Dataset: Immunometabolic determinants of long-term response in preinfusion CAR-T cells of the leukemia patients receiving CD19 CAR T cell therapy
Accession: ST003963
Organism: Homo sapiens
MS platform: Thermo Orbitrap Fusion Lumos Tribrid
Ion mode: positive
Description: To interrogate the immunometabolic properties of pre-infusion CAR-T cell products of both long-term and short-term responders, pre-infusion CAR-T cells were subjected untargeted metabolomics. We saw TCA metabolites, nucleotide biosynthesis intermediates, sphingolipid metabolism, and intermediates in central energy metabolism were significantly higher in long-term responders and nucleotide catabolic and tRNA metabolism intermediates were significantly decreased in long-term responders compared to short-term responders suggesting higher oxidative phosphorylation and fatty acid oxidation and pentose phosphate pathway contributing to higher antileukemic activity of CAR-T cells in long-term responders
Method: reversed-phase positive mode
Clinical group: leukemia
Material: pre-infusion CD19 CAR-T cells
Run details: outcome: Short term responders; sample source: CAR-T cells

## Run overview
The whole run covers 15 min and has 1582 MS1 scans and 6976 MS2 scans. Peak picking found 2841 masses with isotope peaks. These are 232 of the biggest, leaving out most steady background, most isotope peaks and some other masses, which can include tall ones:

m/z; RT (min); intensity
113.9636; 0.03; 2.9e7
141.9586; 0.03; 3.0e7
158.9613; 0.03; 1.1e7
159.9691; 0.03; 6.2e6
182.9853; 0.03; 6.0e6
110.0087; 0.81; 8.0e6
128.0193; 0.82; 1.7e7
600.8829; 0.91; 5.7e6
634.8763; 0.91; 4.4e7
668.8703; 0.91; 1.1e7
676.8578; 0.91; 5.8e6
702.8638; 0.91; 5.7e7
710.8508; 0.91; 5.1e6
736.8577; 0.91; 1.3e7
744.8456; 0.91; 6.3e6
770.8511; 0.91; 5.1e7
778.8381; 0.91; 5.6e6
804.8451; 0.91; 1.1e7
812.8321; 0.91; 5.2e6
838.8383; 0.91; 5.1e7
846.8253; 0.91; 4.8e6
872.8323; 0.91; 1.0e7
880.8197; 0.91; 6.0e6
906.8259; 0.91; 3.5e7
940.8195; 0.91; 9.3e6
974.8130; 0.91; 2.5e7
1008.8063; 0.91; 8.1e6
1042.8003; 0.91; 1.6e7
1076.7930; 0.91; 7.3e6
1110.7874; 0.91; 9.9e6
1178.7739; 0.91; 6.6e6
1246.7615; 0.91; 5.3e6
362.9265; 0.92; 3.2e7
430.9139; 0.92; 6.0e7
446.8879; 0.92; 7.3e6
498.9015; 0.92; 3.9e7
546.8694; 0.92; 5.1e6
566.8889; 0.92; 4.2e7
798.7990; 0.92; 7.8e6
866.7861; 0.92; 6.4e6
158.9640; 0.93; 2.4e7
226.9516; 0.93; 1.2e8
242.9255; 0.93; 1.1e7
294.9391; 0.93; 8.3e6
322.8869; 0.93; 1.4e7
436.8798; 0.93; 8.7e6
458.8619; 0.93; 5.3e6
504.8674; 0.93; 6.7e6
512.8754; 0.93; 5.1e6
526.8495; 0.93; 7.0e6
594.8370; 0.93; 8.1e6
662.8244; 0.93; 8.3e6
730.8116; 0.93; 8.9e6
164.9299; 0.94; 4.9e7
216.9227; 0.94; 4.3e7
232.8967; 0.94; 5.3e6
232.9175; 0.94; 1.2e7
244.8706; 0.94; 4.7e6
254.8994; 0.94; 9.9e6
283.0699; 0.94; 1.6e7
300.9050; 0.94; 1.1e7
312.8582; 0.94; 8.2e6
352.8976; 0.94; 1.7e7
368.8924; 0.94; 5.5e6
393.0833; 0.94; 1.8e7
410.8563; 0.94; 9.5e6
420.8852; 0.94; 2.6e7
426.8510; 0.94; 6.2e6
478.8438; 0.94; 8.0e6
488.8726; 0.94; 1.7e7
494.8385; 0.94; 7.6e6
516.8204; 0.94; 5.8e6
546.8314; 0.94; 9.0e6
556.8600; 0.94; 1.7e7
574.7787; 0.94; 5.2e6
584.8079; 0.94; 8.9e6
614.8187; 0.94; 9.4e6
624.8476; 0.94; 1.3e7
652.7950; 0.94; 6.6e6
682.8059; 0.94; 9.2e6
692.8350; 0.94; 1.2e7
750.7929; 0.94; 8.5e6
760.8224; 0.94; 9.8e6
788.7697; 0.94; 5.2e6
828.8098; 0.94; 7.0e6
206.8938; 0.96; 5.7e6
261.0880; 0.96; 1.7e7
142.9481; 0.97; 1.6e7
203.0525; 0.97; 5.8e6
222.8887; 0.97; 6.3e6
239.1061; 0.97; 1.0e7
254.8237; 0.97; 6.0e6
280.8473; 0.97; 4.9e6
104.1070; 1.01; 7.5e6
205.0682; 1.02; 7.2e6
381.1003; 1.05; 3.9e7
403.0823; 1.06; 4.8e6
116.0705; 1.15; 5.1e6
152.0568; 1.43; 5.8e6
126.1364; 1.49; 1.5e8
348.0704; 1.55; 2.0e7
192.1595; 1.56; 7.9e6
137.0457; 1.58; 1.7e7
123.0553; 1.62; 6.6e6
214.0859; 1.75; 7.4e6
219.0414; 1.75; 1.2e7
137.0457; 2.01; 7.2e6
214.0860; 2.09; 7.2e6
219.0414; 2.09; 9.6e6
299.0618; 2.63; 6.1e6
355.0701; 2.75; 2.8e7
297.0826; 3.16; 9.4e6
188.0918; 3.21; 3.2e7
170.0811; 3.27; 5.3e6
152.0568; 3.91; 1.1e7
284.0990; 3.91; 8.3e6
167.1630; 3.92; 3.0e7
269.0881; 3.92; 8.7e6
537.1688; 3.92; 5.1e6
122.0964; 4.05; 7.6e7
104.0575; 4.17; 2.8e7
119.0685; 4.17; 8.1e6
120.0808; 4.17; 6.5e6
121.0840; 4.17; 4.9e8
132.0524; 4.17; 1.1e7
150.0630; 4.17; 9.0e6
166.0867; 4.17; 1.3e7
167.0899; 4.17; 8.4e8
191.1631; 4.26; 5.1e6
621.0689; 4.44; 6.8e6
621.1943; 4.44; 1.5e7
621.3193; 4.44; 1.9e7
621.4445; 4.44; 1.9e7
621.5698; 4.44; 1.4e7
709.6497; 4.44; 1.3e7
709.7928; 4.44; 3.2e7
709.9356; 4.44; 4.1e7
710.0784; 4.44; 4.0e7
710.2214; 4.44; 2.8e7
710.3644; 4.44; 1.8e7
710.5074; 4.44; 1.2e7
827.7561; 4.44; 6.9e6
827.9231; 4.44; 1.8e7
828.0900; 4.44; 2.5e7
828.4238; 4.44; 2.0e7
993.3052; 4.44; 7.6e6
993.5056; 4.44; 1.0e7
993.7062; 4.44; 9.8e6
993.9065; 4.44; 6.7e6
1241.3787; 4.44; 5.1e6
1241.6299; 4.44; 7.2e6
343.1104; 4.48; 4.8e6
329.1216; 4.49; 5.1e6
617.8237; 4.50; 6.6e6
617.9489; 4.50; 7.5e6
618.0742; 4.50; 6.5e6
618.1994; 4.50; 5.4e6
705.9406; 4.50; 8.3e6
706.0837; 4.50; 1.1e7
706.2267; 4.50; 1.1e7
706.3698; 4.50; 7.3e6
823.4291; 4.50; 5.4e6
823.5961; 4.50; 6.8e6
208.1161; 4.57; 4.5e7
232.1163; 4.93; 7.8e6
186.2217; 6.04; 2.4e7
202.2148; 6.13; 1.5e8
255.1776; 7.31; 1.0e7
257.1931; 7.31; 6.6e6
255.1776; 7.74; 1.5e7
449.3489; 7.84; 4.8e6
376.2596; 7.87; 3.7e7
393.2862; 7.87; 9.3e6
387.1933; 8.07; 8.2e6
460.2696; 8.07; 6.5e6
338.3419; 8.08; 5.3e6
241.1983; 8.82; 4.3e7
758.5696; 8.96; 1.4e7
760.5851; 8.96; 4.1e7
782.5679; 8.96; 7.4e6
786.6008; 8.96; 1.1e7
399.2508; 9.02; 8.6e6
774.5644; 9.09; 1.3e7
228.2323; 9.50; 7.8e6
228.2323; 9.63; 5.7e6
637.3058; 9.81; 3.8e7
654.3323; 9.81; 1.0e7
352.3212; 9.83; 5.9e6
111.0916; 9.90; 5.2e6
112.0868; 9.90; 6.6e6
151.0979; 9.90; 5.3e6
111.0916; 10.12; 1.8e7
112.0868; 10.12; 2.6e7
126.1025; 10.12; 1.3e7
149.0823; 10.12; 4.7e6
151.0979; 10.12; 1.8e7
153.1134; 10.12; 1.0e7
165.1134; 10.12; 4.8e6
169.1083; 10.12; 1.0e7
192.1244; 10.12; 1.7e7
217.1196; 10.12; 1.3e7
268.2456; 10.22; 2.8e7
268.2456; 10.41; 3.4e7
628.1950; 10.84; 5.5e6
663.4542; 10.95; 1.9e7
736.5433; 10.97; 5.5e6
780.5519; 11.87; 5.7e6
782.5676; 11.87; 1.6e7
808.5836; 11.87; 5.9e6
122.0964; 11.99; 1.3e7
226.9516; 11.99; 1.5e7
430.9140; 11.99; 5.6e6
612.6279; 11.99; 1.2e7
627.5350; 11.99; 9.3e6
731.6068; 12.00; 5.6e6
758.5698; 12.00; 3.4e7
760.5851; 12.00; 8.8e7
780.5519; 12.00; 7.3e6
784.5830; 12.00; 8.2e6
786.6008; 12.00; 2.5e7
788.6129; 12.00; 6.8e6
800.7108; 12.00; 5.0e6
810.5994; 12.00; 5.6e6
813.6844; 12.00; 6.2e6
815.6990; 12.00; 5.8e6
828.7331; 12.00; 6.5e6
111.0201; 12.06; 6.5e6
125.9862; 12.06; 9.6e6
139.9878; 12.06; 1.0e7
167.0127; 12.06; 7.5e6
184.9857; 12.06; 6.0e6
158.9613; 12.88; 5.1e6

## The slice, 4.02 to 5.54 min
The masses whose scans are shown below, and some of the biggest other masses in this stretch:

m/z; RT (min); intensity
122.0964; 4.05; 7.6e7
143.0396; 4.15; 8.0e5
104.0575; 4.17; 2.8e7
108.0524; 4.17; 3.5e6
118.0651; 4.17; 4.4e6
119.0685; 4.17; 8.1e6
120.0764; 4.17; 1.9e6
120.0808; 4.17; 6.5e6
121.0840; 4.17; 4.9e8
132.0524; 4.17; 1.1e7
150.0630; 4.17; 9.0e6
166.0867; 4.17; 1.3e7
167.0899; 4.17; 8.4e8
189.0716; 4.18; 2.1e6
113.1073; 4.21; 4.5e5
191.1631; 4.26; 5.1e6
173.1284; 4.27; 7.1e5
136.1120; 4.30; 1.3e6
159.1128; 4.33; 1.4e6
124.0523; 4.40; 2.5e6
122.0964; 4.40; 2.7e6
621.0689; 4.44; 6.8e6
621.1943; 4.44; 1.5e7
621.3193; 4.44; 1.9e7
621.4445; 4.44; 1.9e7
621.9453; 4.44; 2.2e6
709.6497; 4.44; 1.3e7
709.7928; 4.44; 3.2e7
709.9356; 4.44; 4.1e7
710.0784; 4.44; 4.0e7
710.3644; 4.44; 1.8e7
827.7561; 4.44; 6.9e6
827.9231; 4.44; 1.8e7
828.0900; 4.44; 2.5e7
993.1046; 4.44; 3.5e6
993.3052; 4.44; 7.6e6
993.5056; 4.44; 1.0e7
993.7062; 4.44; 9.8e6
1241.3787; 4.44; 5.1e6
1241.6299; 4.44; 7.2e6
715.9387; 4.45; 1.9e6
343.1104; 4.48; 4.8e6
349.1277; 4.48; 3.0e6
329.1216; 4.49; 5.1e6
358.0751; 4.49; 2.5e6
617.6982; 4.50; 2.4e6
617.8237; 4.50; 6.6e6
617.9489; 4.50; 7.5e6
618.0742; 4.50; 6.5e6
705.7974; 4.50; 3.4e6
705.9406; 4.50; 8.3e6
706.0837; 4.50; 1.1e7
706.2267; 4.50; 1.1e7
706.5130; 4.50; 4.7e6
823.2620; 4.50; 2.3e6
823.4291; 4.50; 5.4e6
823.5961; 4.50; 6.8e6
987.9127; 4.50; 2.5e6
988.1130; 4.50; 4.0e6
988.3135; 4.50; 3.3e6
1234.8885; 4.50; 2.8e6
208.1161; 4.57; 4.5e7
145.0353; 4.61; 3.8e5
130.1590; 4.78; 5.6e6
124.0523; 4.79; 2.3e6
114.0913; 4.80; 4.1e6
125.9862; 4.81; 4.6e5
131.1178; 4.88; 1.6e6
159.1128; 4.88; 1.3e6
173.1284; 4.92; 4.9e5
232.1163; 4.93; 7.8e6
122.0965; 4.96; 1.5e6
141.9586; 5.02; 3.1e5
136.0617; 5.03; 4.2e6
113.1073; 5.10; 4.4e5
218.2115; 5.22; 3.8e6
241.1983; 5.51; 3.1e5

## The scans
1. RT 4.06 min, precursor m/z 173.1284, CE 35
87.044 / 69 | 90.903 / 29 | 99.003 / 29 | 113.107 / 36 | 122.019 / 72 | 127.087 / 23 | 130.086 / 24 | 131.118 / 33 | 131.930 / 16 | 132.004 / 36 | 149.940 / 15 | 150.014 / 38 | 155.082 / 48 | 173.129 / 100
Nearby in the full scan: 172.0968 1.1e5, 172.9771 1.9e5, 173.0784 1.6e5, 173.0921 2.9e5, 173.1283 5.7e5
Best ion formula, uncertain: C8H17N2O2+. The call may need more than this one scan. The spectrum may be mixed.

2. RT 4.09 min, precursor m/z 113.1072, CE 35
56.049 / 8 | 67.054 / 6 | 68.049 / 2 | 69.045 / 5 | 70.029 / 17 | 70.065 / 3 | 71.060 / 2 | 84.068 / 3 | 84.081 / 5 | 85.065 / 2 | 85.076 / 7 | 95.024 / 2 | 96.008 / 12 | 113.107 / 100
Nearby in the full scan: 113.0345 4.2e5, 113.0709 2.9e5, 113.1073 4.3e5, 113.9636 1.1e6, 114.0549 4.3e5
Likely formula C6H12N2 ([M+H]+, ion C6H13N2+). Confidence 0.84. The spectrum may be mixed.
Peak assignments:
- m/z 56.049 C3H6N+ (loss of C3H7N)
- m/z 67.054 C5H7+ (loss of CH6N2)
- m/z 68.049 C4H6N+ (loss of C2H7N)
- m/z 69.045 C3H5N2+ (loss of C3H8)
- m/z 70.065 C4H8N+ (loss of C2H5N)
- m/z 71.060 C3H7N2+ (loss of C3H6)
- m/z 84.081 C5H10N+ (loss of CH3N)
- m/z 85.076 C4H9N2+ (loss of C2H4)
- m/z 113.107 precursor
Chance of each structure for C6H12N2 [M+H]+:
- 1,4-Diazabicyclo[2.2.2]octane, C1CN2CCN1CC2: 0.25
- other: 0.75

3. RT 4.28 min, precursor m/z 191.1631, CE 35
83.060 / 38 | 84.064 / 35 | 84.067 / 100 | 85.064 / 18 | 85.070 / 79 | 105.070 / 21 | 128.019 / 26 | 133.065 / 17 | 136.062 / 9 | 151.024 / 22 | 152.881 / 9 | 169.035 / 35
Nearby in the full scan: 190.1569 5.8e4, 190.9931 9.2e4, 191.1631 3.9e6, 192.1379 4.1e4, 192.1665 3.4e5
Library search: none. Formula: undetermined.

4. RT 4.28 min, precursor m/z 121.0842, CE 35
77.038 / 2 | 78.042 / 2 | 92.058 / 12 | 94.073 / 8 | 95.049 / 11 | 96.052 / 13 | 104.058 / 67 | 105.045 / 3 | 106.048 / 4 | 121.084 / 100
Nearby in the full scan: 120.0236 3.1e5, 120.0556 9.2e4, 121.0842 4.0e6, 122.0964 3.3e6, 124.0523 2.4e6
Composition C8H10N+; not identified further. What was isolated is the M+1 isotope of that ion.

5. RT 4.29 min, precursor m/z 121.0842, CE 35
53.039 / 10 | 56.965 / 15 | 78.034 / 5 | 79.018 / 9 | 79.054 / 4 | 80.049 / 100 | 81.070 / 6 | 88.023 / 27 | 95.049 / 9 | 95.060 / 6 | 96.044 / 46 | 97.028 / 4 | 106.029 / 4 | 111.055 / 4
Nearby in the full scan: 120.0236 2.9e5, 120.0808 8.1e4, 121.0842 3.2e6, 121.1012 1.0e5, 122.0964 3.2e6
Composition C8H10N+; not identified further. What was isolated is the M+1 isotope of that ion. Confidence 0.98.

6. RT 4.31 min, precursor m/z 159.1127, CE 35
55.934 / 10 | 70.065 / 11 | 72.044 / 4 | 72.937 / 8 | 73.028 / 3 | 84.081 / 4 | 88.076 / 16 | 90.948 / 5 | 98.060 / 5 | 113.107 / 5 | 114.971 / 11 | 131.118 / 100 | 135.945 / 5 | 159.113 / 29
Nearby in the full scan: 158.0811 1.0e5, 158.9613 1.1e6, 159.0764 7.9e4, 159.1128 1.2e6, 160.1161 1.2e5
Likely 4-(2-hydroxyethyl)piperazine-1-carbaldehyde, O=CN1CCN(CCO)CC1 (C7H14N2O2, [M+H]+). Confidence 0.72. Class: Diazinanes. The spectrum may be mixed.
Peak assignments:
- m/z 70.065 C4H8N+ (loss of C3H7NO2)
- m/z 84.081 C5H10N+ (loss of C2H5NO2)
- m/z 88.076 C4H10NO+ (loss of C3H5NO)
- m/z 98.060 C5H8NO+ (loss of C2H7NO)
- m/z 113.107 C6H13N2+ (loss of CH2O2)
- m/z 131.118 C6H15N2O+ (loss of CO)
- m/z 159.113 precursor
Chance of each structure for C7H14N2O2 [M+H]+:
- 4-(2-hydroxyethyl)piperazine-1-carbaldehyde, O=CN1CCN(CCO)CC1: 0.72
- 1-(2-hydroxyethyl)-3-methylpiperazin-2-one, CC1NCCN(CCO)C1=O: 0.03
- other: 0.25

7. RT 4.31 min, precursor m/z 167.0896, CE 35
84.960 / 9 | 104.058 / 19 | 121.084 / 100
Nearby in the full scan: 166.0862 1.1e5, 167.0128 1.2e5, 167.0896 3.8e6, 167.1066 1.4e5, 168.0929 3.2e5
Composition C9H12NO2+; not identified further. What was isolated is the M+1 isotope of that ion.

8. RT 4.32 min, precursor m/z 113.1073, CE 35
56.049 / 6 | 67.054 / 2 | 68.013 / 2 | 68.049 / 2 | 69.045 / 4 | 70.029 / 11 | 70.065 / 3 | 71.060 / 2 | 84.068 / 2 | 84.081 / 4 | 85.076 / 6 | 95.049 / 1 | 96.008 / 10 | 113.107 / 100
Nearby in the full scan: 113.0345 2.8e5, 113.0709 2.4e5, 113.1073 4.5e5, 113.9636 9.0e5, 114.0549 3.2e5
Likely formula C6H12N2 ([M+H]+, ion C6H13N2+). Confidence 0.83. The spectrum may be mixed.
Peak assignments:
- m/z 56.049 C3H6N+ (loss of C3H7N)
- m/z 67.054 C5H7+ (loss of CH6N2)
- m/z 68.049 C4H6N+ (loss of C2H7N)
- m/z 69.045 C3H5N2+ (loss of C3H8)
- m/z 70.065 C4H8N+ (loss of C2H5N)
- m/z 71.060 C3H7N2+ (loss of C3H6)
- m/z 84.081 C5H10N+ (loss of CH3N)
- m/z 85.076 C4H9N2+ (loss of C2H4)
- m/z 113.107 precursor
Chance of each structure for C6H12N2 [M+H]+:
- 1,4-Diazabicyclo[2.2.2]octane, C1CN2CCN1CC2: 0.12
- other: 0.88

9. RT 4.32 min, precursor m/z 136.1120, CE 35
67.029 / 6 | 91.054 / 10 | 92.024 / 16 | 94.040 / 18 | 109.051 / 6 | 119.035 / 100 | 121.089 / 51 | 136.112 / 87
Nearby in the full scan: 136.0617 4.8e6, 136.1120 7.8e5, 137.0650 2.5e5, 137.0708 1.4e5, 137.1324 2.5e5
Composition C9H14N+; not identified further. The spectrum may be mixed.

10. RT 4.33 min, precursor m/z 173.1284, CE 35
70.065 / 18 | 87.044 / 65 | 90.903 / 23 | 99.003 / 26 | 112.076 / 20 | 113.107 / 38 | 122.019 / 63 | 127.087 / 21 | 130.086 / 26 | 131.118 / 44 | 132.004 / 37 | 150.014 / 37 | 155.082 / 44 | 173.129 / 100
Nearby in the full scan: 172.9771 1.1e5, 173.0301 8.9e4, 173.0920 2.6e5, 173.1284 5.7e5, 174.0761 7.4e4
Likely formula C8H16N2O2 ([M+H]+, ion C8H17N2O2+). Confidence 0.82. The spectrum may be mixed.
Peak assignments:
- m/z 70.065 C4H8N+
- m/z 87.044 C4H7O2+ (loss of C4H10N2)
- m/z 112.076 C6H10NO+ (loss of C2H7NO)
- m/z 113.107 C6H13N2+ (loss of C2H4O2)
- m/z 127.087 C6H11N2O+ (loss of C2H6O)
- m/z 130.086 C6H12NO2+ (loss of C2H5N)
- m/z 131.118 C6H15N2O+ (loss of C2H2O)
- m/z 173.129 precursor
Chance of each structure for C8H16N2O2 [M+H]+:
- 2-piperazin-1-ylethyl acetate, CC(=O)OCCN1CCNCC1: 0.22
- 1-[4-(2-hydroxyethyl)piperazin-1-yl]ethanone, CC(=O)N1CCN(CCO)CC1: 0.06
- other: 0.72

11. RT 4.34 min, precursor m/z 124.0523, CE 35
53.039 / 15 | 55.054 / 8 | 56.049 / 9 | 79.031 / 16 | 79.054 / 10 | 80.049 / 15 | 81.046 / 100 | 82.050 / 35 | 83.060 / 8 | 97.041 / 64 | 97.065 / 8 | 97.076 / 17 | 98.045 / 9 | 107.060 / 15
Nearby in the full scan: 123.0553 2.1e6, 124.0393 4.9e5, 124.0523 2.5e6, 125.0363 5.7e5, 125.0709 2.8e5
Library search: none. Formula: undetermined. Mass differences fit HCN to 97.041, HNCO to 81.046, CH3NO to 79.031. Fragments with one fitting formula: 80.049 C5H6N+, 79.054 C6H7+, 56.049 C3H6N+, 55.054 C4H7+, 53.039 C4H5+.

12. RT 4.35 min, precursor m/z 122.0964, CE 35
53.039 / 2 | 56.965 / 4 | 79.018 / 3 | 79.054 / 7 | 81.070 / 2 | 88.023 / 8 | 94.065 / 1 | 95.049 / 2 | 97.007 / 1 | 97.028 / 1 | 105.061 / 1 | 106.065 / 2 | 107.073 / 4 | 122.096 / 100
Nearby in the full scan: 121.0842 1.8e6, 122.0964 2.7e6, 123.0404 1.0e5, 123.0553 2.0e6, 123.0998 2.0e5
Likely formula C8H11N ([M+H]+, ion C8H12N+).

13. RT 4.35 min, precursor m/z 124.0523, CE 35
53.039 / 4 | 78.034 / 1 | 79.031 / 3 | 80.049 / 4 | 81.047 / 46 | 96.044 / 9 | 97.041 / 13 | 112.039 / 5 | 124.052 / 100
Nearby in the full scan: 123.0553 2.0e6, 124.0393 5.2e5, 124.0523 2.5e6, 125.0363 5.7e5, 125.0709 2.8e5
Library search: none. Tentative formulas, best first: C3H11NO2P+, score 0.09. Mass differences fit HCN to 97.041, HNCO to 81.047. Fragments with one fitting formula: 96.044 C5H6NO+, 80.049 C5H6N+, 53.039 C4H5+.

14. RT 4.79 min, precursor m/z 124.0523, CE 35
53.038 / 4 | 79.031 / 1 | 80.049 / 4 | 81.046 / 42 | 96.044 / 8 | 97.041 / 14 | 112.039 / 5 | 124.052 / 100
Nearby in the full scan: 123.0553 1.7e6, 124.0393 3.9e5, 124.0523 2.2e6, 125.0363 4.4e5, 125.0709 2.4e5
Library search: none. Tentative formulas, best first: C3H11NO2P+, score 0.10. Mass differences fit HCN to 97.041, HNCO to 81.046. Fragments with one fitting formula: 96.044 C5H6NO+, 80.049 C5H6N+, 53.038 C4H5+.

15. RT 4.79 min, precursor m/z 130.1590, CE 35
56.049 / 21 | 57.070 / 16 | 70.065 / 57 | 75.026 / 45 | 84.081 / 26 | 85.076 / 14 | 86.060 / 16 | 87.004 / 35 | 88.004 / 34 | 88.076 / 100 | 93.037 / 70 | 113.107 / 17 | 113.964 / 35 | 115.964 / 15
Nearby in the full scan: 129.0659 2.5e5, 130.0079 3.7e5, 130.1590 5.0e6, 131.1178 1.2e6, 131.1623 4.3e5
Composition C8H20N+; not identified further. This scan alone may not settle the call. Much of the strong signal is not assigned to this ion.

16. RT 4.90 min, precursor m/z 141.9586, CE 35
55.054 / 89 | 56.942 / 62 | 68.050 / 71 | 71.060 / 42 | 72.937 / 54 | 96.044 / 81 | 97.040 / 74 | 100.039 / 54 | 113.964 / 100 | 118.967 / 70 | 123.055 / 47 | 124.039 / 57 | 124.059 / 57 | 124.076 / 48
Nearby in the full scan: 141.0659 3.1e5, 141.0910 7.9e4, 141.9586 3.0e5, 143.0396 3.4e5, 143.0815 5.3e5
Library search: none. Formula: undetermined. Mass differences fit CO to 113.964.

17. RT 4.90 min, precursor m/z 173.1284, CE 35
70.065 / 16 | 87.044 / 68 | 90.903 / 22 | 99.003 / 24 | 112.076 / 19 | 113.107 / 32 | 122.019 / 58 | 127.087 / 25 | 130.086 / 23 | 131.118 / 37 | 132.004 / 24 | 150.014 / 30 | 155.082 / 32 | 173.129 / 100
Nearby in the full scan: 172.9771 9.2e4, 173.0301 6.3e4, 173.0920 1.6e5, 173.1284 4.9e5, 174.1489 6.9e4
Likely formula C8H16N2O2 ([M+H]+, ion C8H17N2O2+). Confidence 0.82.
Peak assignments:
- m/z 70.065 C4H8N+
- m/z 87.044 C4H7O2+ (loss of C4H10N2)
- m/z 112.076 C6H10NO+ (loss of C2H7NO)
- m/z 113.107 C6H13N2+ (loss of C2H4O2)
- m/z 127.087 C6H11N2O+ (loss of C2H6O)
- m/z 130.086 C6H12NO2+ (loss of C2H5N)
- m/z 131.118 C6H15N2O+ (loss of C2H2O)
- m/z 173.129 precursor
Chance of each structure for C8H16N2O2 [M+H]+:
- 2-piperazin-1-ylethyl acetate, CC(=O)OCCN1CCNCC1: 0.22
- 1-[4-(2-hydroxyethyl)piperazin-1-yl]ethanone, CC(=O)N1CCN(CCO)CC1: 0.06
- other: 0.72

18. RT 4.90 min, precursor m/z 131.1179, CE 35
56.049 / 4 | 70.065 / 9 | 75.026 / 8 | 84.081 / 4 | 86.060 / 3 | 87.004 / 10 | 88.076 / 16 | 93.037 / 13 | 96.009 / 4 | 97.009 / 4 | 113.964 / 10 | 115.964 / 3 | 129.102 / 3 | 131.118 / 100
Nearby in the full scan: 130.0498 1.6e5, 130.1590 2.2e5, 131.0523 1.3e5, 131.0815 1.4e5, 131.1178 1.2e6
[M+H]+ of C6H14N2O; probably 1-Piperazineethanol, OCCN1CCNCC1 or a near isomer.

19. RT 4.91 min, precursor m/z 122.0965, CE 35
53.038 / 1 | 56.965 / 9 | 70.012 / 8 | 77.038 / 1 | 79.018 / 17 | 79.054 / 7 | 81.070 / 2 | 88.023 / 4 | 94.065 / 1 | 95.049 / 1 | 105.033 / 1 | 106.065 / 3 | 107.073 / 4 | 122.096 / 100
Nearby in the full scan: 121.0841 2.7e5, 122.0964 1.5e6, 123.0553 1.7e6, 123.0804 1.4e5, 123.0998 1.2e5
Likely formula C8H11N ([M+H]+, ion C8H12N+).

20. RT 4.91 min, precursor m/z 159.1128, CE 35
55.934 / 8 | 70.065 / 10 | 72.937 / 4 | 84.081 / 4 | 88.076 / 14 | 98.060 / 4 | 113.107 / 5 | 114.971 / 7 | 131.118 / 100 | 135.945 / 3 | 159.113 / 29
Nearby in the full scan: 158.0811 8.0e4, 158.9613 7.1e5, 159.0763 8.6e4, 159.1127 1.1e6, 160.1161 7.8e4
Likely 4-(2-hydroxyethyl)piperazine-1-carbaldehyde, O=CN1CCN(CCO)CC1 (C7H14N2O2, [M+H]+). Confidence 0.72. Class: Diazinanes.
Peak assignments:
- m/z 70.065 C4H8N+ (loss of C3H7NO2)
- m/z 88.076 C4H10NO+ (loss of C3H5NO)
- m/z 98.060 C5H8NO+ (loss of C2H7NO)
- m/z 113.107 C6H13N2+ (loss of CH2O2)
- m/z 131.118 C6H15N2O+ (loss of CO)
- m/z 159.113 precursor
Chance of each structure for C7H14N2O2 [M+H]+:
- 4-(2-hydroxyethyl)piperazine-1-carbaldehyde, O=CN1CCN(CCO)CC1: 0.72
- 1-(2-hydroxyethyl)-3-methylpiperazin-2-one, CC1NCCN(CCO)C1=O: 0.03
- other: 0.25

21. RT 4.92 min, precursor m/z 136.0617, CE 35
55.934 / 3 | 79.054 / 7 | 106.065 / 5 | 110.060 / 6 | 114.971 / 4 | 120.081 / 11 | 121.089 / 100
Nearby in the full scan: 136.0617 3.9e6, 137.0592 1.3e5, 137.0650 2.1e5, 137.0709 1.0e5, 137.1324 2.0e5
Composition C5H6N5+; not identified further. This scan alone may not settle the call. Much of the strong signal is not assigned to this ion.

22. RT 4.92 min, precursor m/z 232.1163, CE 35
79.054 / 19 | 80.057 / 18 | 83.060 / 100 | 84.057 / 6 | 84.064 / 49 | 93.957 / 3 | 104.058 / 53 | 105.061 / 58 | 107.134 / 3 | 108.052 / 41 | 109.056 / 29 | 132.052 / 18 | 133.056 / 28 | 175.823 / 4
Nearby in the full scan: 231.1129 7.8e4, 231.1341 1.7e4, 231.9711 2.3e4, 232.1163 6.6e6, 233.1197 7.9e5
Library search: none. Formula: undetermined. Fragments with one fitting formula: 83.060 C4H7N2+, 79.054 C6H7+.

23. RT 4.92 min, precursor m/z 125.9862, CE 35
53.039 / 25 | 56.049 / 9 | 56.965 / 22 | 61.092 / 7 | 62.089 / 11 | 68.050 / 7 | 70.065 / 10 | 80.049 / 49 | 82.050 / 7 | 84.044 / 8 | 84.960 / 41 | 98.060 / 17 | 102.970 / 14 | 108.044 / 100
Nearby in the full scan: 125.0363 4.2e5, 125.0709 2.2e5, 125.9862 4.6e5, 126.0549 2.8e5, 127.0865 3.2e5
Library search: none. Formula: undetermined. The spectrum may be mixed.

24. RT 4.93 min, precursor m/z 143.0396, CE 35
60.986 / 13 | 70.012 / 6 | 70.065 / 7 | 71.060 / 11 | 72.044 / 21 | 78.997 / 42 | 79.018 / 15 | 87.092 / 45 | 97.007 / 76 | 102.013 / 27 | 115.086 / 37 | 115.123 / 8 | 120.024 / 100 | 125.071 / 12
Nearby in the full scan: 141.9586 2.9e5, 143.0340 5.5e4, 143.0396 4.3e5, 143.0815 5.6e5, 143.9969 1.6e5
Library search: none. Formula: undetermined. Fragments with one fitting formula: 72.044 C3H6NO+, 70.065 C4H8N+. The spectrum may be mixed.

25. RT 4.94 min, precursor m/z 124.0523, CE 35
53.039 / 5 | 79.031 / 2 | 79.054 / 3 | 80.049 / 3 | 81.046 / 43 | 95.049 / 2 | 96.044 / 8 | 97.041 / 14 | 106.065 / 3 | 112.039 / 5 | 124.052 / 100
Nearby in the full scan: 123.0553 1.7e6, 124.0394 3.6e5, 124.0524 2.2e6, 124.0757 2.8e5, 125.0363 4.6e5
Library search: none. Formula: undetermined. Mass differences fit HCN to 97.041, HNCO to 81.046. Fragments with one fitting formula: 96.044 C5H6NO+, 80.049 C5H6N+, 79.054 C6H7+, 53.039 C4H5+.

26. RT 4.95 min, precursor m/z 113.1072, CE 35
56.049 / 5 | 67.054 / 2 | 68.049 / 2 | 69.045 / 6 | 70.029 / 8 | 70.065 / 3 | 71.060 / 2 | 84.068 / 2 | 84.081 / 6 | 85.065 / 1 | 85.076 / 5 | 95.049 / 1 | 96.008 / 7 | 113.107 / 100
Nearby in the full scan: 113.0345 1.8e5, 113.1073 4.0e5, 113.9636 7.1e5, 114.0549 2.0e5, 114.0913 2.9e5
Composition C6H13N2+; not identified further. Confidence 1.00. The spectrum may be mixed.
Peak assignments:
- m/z 56.049 C3H6N+ (loss of C3H7N)
- m/z 67.054 C5H7+ (loss of CH6N2)
- m/z 68.049 C4H6N+ (loss of C2H7N)
- m/z 69.045 C3H5N2+ (loss of C3H8)
- m/z 70.065 C4H8N+ (loss of C2H5N)
- m/z 71.060 C3H7N2+ (loss of C3H6)
- m/z 84.081 C5H10N+ (loss of CH3N)
- m/z 85.076 C4H9N2+ (loss of C2H4)
- m/z 113.107 precursor

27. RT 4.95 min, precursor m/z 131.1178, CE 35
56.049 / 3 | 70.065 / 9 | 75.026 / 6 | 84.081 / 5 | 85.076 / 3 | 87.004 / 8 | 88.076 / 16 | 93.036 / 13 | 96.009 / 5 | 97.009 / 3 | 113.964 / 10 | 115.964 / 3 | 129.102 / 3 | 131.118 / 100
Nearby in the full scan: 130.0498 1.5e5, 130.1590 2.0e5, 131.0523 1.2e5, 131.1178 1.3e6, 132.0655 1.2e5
[M+H]+ of C6H14N2O; probably 1-Piperazineethanol, OCCN1CCNCC1 or a near isomer.

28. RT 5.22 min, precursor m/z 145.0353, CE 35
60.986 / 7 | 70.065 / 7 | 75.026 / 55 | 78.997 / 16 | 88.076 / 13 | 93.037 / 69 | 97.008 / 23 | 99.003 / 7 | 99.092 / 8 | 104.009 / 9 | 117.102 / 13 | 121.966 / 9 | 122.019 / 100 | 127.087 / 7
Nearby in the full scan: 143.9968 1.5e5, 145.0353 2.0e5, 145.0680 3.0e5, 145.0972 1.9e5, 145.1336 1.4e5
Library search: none. Formula: undetermined. The spectrum may be mixed.

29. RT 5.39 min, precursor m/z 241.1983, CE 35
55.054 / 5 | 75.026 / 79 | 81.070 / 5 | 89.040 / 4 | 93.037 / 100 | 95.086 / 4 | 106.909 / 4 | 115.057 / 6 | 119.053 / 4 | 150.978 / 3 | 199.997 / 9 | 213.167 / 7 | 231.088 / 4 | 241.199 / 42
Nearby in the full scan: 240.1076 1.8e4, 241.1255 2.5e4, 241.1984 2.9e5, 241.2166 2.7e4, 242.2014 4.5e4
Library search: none. Formula: undetermined. Fragments with one fitting formula: 81.070 C6H9+, 55.054 C4H7+.

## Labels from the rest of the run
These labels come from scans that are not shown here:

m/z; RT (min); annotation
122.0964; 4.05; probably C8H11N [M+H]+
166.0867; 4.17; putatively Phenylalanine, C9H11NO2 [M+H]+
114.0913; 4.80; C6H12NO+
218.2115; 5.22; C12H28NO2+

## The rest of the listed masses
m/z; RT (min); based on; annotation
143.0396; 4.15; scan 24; no label
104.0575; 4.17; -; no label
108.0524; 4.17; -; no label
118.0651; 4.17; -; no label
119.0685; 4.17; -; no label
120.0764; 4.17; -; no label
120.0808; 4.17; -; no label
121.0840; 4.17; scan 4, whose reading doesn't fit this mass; no label
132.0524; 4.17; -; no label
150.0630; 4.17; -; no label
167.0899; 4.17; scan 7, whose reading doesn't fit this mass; no label
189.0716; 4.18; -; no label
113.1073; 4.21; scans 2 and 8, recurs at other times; probably C6H12N2 [M+H]+ (the spectrum may be mixed) (perhaps background, or a peak's tail)
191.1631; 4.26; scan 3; no label
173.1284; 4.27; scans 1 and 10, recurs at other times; probably C8H16N2O2 [M+H]+ (the spectrum may be mixed) (perhaps background, or a peak's tail)
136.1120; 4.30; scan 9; probably C9H14N+ (the spectrum may be mixed)
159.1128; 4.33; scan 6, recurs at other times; likely 4-(2-hydroxyethyl)piperazine-1-carbaldehyde, C7H14N2O2 [M+H]+ (the spectrum may be mixed), usually a lab contaminant (perhaps background, or a peak's tail)
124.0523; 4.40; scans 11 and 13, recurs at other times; no label (perhaps background, or a peak's tail)
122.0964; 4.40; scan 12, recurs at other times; probably C8H11N [M+H]+ (perhaps background, or a peak's tail)
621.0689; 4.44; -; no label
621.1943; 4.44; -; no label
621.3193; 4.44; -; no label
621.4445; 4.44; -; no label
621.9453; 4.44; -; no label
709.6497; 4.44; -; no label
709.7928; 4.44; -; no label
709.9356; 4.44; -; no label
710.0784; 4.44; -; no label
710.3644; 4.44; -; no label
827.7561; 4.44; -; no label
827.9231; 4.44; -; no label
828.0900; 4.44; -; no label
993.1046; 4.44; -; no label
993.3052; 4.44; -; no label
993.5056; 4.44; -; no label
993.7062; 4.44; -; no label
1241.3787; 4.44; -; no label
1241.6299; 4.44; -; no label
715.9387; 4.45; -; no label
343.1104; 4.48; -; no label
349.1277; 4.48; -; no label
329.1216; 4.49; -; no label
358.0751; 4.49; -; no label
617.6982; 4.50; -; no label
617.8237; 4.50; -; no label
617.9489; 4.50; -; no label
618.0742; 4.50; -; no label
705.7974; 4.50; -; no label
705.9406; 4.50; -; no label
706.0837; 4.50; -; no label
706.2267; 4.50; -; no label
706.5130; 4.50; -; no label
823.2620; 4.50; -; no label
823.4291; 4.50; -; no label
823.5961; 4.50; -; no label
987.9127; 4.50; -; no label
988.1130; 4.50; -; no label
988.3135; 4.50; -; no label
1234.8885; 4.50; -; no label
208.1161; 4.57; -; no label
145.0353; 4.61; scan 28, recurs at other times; no label (perhaps background, or a peak's tail)
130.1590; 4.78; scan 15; probably C8H20N+ (the spectrum may be mixed)
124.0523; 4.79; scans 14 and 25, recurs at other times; no label (perhaps background, or a peak's tail)
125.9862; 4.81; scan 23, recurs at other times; no label (perhaps background, or a peak's tail)
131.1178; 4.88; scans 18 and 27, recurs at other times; likely 1-Piperazineethanol or an isomer, C6H14N2O [M+H]+, usually a lab contaminant (perhaps background, or a peak's tail)
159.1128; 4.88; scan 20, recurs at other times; likely 4-(2-hydroxyethyl)piperazine-1-carbaldehyde, C7H14N2O2 [M+H]+, usually a lab contaminant (perhaps background, or a peak's tail)
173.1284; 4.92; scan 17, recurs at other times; probably C8H16N2O2 [M+H]+ (perhaps background, or a peak's tail)
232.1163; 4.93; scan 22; no label
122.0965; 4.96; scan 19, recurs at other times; probably C8H11N [M+H]+ (perhaps background, or a peak's tail)
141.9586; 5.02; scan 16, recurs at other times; no label (perhaps background, or a peak's tail)
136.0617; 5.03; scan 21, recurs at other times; probably C5H6N5+ (the spectrum may be mixed) (perhaps background, or a peak's tail)
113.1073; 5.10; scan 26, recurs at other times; C6H13N2+ (the spectrum may be mixed) (perhaps background, or a peak's tail)
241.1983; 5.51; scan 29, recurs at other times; no label (perhaps background, or a peak's tail)